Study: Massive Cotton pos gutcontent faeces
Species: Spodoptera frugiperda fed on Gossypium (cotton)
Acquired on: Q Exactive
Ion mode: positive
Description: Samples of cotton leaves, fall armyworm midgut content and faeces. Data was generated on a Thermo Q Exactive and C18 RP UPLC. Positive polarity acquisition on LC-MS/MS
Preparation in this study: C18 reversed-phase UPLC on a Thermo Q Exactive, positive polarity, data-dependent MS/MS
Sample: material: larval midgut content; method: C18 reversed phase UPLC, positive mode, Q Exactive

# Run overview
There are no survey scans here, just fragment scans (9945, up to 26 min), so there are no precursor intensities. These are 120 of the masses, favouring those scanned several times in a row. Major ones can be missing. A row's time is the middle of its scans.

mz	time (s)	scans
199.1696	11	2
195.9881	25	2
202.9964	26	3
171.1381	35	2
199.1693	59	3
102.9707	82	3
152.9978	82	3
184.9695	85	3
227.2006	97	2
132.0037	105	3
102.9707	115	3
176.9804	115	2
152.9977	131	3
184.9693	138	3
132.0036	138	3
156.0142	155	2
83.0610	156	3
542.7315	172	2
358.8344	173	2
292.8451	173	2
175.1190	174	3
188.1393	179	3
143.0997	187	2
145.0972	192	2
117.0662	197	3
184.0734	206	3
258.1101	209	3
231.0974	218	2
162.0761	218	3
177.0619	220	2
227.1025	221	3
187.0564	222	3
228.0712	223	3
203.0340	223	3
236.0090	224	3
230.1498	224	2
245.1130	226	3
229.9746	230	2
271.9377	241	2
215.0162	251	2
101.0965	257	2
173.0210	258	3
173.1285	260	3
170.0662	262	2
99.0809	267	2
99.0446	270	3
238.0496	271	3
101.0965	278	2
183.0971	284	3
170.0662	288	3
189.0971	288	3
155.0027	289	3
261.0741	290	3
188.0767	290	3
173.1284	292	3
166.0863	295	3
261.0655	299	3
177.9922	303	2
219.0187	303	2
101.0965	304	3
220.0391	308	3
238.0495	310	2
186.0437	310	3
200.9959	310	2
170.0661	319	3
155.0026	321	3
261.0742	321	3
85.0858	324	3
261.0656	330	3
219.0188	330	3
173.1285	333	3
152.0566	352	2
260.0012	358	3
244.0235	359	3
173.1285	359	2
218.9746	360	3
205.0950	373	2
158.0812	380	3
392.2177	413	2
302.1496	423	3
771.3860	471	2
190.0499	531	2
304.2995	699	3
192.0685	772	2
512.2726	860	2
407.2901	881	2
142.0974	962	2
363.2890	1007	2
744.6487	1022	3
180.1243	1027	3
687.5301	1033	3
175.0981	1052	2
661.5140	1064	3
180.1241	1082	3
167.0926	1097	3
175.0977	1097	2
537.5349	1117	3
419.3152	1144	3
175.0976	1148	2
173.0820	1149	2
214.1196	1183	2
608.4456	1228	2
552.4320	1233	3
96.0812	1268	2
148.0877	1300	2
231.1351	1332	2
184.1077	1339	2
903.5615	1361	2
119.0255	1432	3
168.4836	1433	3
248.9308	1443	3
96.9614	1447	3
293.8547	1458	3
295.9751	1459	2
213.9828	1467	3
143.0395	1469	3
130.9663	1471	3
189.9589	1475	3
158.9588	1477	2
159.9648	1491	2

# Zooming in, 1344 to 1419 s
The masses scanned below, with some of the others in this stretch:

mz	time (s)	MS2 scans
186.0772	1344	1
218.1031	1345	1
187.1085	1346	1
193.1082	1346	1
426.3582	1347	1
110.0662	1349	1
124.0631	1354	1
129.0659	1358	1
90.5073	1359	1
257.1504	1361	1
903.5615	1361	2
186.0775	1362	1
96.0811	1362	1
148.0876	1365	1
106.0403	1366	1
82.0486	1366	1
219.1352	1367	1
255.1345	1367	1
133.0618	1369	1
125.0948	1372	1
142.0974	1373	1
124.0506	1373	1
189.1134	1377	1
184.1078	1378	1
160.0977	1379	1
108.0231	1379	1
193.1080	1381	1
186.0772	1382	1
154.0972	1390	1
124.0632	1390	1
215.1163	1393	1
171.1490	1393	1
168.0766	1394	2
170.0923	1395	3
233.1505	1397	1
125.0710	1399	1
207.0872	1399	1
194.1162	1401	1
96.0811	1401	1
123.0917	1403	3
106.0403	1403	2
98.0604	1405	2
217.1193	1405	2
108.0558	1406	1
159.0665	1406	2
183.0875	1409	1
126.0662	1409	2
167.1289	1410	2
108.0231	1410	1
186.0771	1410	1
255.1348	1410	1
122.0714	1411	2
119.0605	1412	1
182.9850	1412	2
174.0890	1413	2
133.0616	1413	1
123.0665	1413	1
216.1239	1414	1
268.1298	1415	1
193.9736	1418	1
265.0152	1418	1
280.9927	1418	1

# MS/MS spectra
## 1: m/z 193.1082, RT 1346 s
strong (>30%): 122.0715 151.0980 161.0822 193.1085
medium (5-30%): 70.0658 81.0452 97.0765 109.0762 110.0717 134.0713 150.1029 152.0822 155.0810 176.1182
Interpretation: Tentative composition C9H13N4O+. Confidence 0.81.
Annotated peaks:
70.0658 C4H8N+
81.0452 C4H5N2+
97.0765 C5H9N2+
109.0762 C6H9N2+
110.0717 C5H8N3+
122.0715 C6H8N3+
134.0713 C7H8N3+
150.1029 C8H12N3+
151.0980 C7H11N4+
152.0822 C7H10N3O+
161.0822 C8H9N4+
193.1085 C9H13N4O+ (precursor)

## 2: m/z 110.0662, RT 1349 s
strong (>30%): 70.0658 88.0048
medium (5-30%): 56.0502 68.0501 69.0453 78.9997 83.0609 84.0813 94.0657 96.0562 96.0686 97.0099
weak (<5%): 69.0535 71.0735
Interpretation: Not annotated.

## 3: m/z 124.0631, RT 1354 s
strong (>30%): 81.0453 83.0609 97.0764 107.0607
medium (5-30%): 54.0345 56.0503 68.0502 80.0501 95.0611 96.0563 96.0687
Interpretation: Precursor loses CO to 96.0687. Fragments with one fitting formula: 107.0607 C6H7N2+, 95.0611 C5H7N2+, 83.0609 C4H7N2+, 81.0453 C4H5N2+, 80.0501 C5H6N+, 68.0502 C4H6N+, 56.0503 C3H6N+, 54.0345 C3H4N+.

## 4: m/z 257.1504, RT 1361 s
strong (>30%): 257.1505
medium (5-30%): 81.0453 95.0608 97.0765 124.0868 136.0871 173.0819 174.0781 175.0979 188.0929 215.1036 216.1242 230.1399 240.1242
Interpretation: Tentative composition C13H17N6+. This ion alone may not settle the call. Confidence 0.84.
Annotated peaks:
81.0453 C4H5N2+
95.0608 C5H7N2+
97.0765 C5H9N2+
124.0868 C6H10N3+
136.0871 C7H10N3+
173.0819 C9H9N4+
174.0781 C8H8N5+
175.0979 C9H11N4+
188.0929 C9H10N5+
215.1036 C10H11N6+
216.1242 C11H14N5+
230.1399 C12H16N5+
240.1242 C13H14N5+
257.1505 C13H17N6+ (precursor)

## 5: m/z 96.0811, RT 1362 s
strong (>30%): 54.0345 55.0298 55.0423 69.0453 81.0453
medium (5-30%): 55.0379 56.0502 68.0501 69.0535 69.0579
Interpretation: Precursor loses C2H4 to 68.0501, C3H6 to 54.0345. Fragments with one fitting formula: 68.0501 C4H6N+, 56.0502 C3H6N+, 54.0345 C3H4N+.

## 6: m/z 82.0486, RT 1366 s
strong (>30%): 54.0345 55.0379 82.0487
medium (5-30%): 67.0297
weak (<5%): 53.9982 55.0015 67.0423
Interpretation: Precursor loses HCN to 55.0379.

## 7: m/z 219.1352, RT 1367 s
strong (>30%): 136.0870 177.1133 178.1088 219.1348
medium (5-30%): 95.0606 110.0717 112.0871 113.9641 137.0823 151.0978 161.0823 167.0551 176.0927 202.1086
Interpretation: Tentative composition C10H15N6+. Confidence 0.74.
Annotated peaks:
95.0606 C5H7N2+
110.0717 C5H8N3+
112.0871 C5H10N3+
136.0870 C7H10N3+
137.0823 C6H9N4+
151.0978 C7H11N4+
161.0823 C8H9N4+
176.0927 C8H10N5+
178.1088 C8H12N5+
202.1086 C10H12N5+
219.1348 C10H15N6+ (precursor)

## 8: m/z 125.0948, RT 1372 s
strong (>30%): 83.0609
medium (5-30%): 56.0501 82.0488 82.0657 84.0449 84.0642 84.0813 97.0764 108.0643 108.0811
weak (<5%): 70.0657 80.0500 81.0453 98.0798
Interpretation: Fragments with one fitting formula: 97.0764 C5H9N2+, 84.0813 C5H10N+, 83.0609 C4H7N2+, 82.0657 C5H8N+, 56.0501 C3H6N+.

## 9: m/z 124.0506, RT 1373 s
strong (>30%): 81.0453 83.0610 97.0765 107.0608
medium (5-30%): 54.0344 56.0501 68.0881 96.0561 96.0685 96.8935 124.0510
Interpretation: Ion C5H6N3O+, likely [M+H]+ of C5H5N3O; structure open.

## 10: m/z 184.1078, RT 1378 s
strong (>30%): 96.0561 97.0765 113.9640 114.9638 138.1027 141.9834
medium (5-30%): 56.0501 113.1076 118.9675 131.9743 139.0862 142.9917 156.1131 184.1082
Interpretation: Ion C8H14N3O2+, likely [M+H]+ of C8H13N3O2; structure open. Confidence 0.90.
Annotated peaks:
56.0501 C3H6N+
96.0561 C4H6N3+
97.0765 C5H9N2+
113.1076 C6H13N2+
138.1027 C7H12N3+
139.0862 C7H11N2O+
156.1131 C7H14N3O+
184.1082 C8H14N3O2+ (precursor)

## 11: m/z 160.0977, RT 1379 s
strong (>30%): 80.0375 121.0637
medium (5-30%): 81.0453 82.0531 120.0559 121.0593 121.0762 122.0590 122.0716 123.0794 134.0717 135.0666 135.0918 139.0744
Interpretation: Fragments with one fitting formula: 121.0762 C7H9N2+, 81.0453 C4H5N2+.

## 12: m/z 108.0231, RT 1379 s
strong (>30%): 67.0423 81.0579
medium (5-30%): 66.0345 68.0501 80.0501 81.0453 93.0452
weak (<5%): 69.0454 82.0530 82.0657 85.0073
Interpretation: No confident match or formula.

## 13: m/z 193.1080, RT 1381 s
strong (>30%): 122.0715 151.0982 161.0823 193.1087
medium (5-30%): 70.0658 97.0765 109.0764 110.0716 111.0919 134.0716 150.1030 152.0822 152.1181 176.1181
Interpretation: Tentative composition C9H13N4O+. Confidence 0.81.
Annotated peaks:
70.0658 C4H8N+
97.0765 C5H9N2+
109.0764 C6H9N2+
110.0716 C5H8N3+
111.0919 C6H11N2+
122.0715 C6H8N3+
134.0716 C7H8N3+
150.1030 C8H12N3+
151.0982 C7H11N4+
152.0822 C7H10N3O+
161.0823 C8H9N4+
193.1087 C9H13N4O+ (precursor)

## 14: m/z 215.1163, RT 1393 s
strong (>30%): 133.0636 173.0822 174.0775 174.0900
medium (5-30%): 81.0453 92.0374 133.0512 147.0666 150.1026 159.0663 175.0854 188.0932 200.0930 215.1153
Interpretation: Fragments with one fitting formula: 81.0453 C4H5N2+.

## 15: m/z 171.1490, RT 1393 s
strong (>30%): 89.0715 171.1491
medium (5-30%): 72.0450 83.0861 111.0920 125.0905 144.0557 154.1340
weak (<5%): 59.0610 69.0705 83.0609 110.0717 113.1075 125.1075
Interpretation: [M+H]+ of C9H18N2O; a weak lead is 3-Cyclohexyl-1,1-dimethylurea, CN(C)C(=O)NC1CCCCC1 or something close to it. Confidence 0.53.
Ranked candidates for C9H18N2O [M+H]+:
3-Cyclohexyl-1,1-dimethylurea, CN(C)C(=O)NC1CCCCC1 (0.31)
not listed (0.69)
Annotated peaks:
59.0610 C2H7N2+
69.0705 C5H9+
72.0450 C3H6NO+
83.0609 C4H7N2+
83.0861 C6H11+
89.0715 C3H9N2O+
111.0920 C6H11N2+
113.1075 C6H13N2+
125.1075 C7H13N2+
171.1491 C9H19N2O+ (precursor)

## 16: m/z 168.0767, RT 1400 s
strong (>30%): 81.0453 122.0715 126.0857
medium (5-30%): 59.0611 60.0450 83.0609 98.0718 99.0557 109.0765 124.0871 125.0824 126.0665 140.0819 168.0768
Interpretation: Ion C7H10N3O2+, likely [M+H]+ of C7H9N3O2; structure open. Confidence 0.74.
Ranked candidates for C7H9N3O2 [M+H]+:
2-(4-amino-2-methylpyrimidin-5-yl)acetic acid, Cc1ncc(CC(=O)O)c(N)n1 (0.17)
Spinacine, O=C(O)C1Cc2[nH]cnc2CN1 (0.05)
not listed (0.78)
Annotated peaks:
59.0611 C2H7N2+
60.0450 C2H6NO+
81.0453 C4H5N2+
83.0609 C4H7N2+
98.0718 C4H8N3+
99.0557 C4H7N2O+
109.0765 C6H9N2+
122.0715 C6H8N3+
124.0871 C6H10N3+
126.0665 C5H8N3O+
140.0819 C6H10N3O+
168.0768 C7H10N3O2+ (precursor)

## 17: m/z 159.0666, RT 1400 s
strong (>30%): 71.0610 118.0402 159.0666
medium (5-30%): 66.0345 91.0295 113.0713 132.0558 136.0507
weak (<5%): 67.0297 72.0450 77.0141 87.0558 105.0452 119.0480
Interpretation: The ion is C8H7N4+. Confidence 0.96.
Annotated peaks:
66.0345 C4H4N+
67.0297 C3H3N2+
77.0141 C4HN2+
91.0295 C5H3N2+
105.0452 C6H5N2+
118.0402 C6H4N3+
132.0558 C7H6N3+
159.0666 C8H7N4+ (precursor)

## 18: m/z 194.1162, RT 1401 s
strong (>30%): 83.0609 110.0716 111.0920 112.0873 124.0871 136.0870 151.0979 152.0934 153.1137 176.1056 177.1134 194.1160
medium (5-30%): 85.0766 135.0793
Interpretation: Precursor loses H2O to 176.1056. Fragments with one fitting formula: 153.1137 C7H13N4+, 152.0934 C6H10N5+, 136.0870 C7H10N3+, 124.0871 C6H10N3+, 85.0766 C4H9N2+.

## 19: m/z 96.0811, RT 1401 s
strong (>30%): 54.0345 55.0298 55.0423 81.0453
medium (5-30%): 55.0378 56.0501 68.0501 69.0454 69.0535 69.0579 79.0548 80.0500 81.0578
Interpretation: Tentative composition C6H10N+. May be an in-source fragment.

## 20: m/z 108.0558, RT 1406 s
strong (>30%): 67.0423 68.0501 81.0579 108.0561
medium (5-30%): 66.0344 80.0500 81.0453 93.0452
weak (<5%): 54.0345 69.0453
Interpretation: The ion is C5H6N3+. Confidence 0.97.
Annotated peaks:
66.0344 C4H4N+
68.0501 C4H6N+
81.0453 C4H5N2+
108.0561 C5H6N3+ (precursor)

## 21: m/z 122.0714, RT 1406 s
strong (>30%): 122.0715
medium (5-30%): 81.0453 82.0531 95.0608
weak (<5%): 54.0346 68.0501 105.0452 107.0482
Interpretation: The ion is C6H8N3+. Confidence 1.00.
Annotated peaks:
54.0346 C3H4N+
68.0501 C4H6N+
81.0453 C4H5N2+
95.0608 C5H7N2+
105.0452 C6H5N2+
122.0715 C6H8N3+ (precursor)

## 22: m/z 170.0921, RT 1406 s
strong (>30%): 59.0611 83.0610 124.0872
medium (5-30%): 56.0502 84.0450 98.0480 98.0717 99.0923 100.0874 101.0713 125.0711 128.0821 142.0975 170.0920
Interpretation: The ion is C7H12N3O2+. Confidence 1.00.
Annotated peaks:
56.0502 C3H6N+
59.0611 C2H7N2+
83.0610 C4H7N2+
84.0450 C4H6NO+
98.0717 C4H8N3+
99.0923 C5H11N2+
100.0874 C4H10N3+
101.0713 C4H9N2O+
124.0872 C6H10N3+
125.0711 C6H9N2O+
128.0821 C5H10N3O+
142.0975 C6H12N3O+
170.0920 C7H12N3O2+ (precursor)

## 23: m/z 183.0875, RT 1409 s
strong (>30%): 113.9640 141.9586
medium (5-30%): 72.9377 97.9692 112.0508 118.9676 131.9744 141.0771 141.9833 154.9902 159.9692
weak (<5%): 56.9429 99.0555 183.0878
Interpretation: The ion is C7H11N4O2+. May be an in-source fragment. Some main peaks are unassigned, so the spectrum may be mixed.

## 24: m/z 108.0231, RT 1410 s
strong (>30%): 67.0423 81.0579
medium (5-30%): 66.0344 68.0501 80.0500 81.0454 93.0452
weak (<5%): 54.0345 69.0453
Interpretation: No annotation.

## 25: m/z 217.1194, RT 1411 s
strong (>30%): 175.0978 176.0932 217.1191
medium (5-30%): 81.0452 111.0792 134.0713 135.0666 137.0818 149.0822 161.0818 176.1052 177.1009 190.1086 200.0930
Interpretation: Tentative composition C10H13N6+. Confidence 0.74.
Annotated peaks:
81.0452 C4H5N2+
134.0713 C7H8N3+
135.0666 C6H7N4+
137.0818 C6H9N4+
149.0822 C7H9N4+
161.0818 C8H9N4+
175.0978 C9H11N4+
176.0932 C8H10N5+
176.1052 C9H12N4+•
177.1009 C8H11N5+•
190.1086 C9H12N5+
200.0930 C10H10N5+
217.1191 C10H13N6+ (precursor)

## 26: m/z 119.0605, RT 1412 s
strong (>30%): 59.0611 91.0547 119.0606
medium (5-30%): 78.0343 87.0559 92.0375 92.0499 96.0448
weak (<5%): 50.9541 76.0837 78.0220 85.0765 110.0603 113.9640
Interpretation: Ion C7H7N2+, likely [M+H]+ of C7H6N2; structure open.

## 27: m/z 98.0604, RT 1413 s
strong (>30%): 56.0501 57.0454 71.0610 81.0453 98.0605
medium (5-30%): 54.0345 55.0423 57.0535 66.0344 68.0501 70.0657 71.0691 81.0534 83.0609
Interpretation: Tentative composition C5H8NO+. This ion alone may not settle the call.

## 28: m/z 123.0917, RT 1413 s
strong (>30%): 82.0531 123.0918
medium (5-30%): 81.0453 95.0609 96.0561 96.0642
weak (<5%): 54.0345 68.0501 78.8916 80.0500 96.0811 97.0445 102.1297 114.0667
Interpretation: Ion C7H11N2+, likely [M+H]+ of C7H10N2; structure open. Confidence 0.82.
Ranked candidates for C7H10N2 [M+H]+:
N-prop-2-enyl-1H-pyrrol-2-amine, C=CCNc1ccc[nH]1 (0.26)
N-prop-2-enyl-1H-pyrrol-3-amine, C=CCNc1cc[nH]c1 (0.11)
N-prop-2-enylpyrrol-1-amine, C=CCNn1cccc1 (0.04)
not listed (0.59)
Annotated peaks:
54.0345 C3H4N+
81.0453 C4H5N2+
95.0609 C5H7N2+
123.0918 C7H11N2+ (precursor)

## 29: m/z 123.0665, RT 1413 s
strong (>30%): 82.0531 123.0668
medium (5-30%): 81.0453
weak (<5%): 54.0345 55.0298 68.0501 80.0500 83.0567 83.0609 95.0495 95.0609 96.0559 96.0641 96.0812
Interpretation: Formula candidates: C5H7N4+, score 0.89. If right, neutral C5H6N4, [M+H]+. Under C5H7N4+: fragments: 96.0559 C4H6N3+, 81.0453 C4H5N2+.

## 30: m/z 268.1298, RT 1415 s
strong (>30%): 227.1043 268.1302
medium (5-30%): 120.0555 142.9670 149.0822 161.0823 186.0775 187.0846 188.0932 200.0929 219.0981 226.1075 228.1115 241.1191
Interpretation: Precursor loses HCN to 241.1191. Fragments with one fitting formula: 120.0555 C6H6N3+. Formula candidates: C12H18N3O4+, score 0.11.

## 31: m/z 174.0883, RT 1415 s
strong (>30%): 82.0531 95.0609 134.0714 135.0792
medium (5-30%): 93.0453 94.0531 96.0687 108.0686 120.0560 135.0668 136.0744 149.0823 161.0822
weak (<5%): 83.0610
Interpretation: Precursor loses 3 H2O to 120.0560. Fragments with one fitting formula: 135.0668 C6H7N4+, 134.0714 C7H8N3+, 95.0609 C5H7N2+.

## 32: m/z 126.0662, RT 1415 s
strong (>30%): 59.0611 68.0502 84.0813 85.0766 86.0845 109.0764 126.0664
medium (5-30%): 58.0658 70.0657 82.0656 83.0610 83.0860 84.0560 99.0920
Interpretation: Ion C5H8N3O+, likely [M+H]+ of C5H7N3O; structure open.

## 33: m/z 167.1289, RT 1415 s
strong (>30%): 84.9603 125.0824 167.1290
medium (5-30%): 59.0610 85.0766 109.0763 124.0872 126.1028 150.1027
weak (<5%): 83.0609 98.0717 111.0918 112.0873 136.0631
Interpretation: Ion C8H15N4+, likely [M+H]+ of C8H14N4; structure open. Confidence 0.86.
Annotated peaks:
59.0610 C2H7N2+
83.0609 C4H7N2+
85.0766 C4H9N2+
98.0717 C4H8N3+
109.0763 C6H9N2+
111.0918 C6H11N2+
112.0873 C5H10N3+
124.0872 C6H10N3+
125.0824 C5H9N4+
126.1028 C6H12N3+
150.1027 C8H12N3+
167.1290 C8H15N4+ (precursor)

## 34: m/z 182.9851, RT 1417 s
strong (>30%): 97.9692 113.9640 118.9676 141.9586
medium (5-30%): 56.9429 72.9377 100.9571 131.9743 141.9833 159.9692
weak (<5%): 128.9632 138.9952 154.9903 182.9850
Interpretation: Likely iron adduct ion: FeC5H7N2O2+. Confidence 0.93.

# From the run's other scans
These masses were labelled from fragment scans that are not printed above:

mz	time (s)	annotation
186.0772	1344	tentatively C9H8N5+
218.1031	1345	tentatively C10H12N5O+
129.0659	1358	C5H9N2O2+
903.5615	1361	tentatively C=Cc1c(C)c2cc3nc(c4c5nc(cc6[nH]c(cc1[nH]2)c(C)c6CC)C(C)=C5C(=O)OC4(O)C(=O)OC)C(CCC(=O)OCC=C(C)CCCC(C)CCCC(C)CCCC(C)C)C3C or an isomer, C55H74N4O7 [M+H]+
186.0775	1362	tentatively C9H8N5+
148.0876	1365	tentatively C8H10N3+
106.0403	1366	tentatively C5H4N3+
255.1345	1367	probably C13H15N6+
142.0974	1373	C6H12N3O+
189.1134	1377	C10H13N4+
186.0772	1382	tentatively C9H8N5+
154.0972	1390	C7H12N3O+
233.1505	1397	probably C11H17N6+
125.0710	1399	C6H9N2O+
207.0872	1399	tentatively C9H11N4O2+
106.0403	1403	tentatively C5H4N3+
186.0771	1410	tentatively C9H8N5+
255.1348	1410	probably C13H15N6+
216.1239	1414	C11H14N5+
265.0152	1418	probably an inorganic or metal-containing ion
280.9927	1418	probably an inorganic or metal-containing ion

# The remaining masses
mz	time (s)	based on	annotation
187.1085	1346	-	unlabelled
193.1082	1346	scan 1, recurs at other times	tentatively C9H13N4O+ (perhaps background, or a peak's tail)
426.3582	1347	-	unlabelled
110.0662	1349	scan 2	unlabelled
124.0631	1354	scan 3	unlabelled
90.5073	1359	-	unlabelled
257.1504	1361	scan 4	tentatively C13H17N6+
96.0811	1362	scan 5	unlabelled
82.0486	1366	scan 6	unlabelled
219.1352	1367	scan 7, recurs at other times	tentatively C10H15N6+ (perhaps background, or a peak's tail)
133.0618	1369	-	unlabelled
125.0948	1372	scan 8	unlabelled
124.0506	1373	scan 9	probably C5H5N3O [M+H]+
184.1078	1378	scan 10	probably C8H13N3O2 [M+H]+
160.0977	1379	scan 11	unlabelled
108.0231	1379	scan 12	unlabelled
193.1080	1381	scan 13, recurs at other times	tentatively C9H13N4O+ (perhaps background, or a peak's tail)
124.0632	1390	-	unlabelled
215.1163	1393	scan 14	unlabelled
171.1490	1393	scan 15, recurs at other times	tentatively 3-Cyclohexyl-1,1-dimethylurea or an isomer, C9H18N2O [M+H]+ (perhaps background, or a peak's tail)
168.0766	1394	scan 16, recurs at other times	probably C7H9N3O2 [M+H]+ (perhaps background, or a peak's tail)
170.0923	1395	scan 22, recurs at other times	C7H12N3O2+ (perhaps background, or a peak's tail)
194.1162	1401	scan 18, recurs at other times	unlabelled (perhaps background, or a peak's tail)
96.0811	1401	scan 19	tentatively C6H10N+
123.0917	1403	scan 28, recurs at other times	probably C7H10N2 [M+H]+ (perhaps background, or a peak's tail)
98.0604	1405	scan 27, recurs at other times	tentatively C5H8NO+ (perhaps background, or a peak's tail)
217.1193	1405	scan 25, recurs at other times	tentatively C10H13N6+ (perhaps background, or a peak's tail)
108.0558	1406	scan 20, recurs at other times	C5H6N3+ (perhaps background, or a peak's tail)
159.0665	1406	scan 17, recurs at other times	C8H7N4+ (perhaps background, or a peak's tail)
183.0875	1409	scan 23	probably C7H11N4O2+ (the spectrum may be mixed)
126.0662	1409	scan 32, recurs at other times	probably C5H7N3O [M+H]+ (perhaps background, or a peak's tail)
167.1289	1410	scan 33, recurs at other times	probably C8H14N4 [M+H]+ (perhaps background, or a peak's tail)
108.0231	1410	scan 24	unlabelled
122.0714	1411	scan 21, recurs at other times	C6H8N3+ (perhaps background, or a peak's tail)
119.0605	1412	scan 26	probably C7H6N2 [M+H]+
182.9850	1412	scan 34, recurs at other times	probably an iron adduct ion (perhaps background, or a peak's tail)
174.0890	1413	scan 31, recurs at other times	unlabelled (perhaps background, or a peak's tail)
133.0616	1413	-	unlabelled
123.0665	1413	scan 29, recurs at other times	unlabelled (perhaps background, or a peak's tail)
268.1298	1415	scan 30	unlabelled
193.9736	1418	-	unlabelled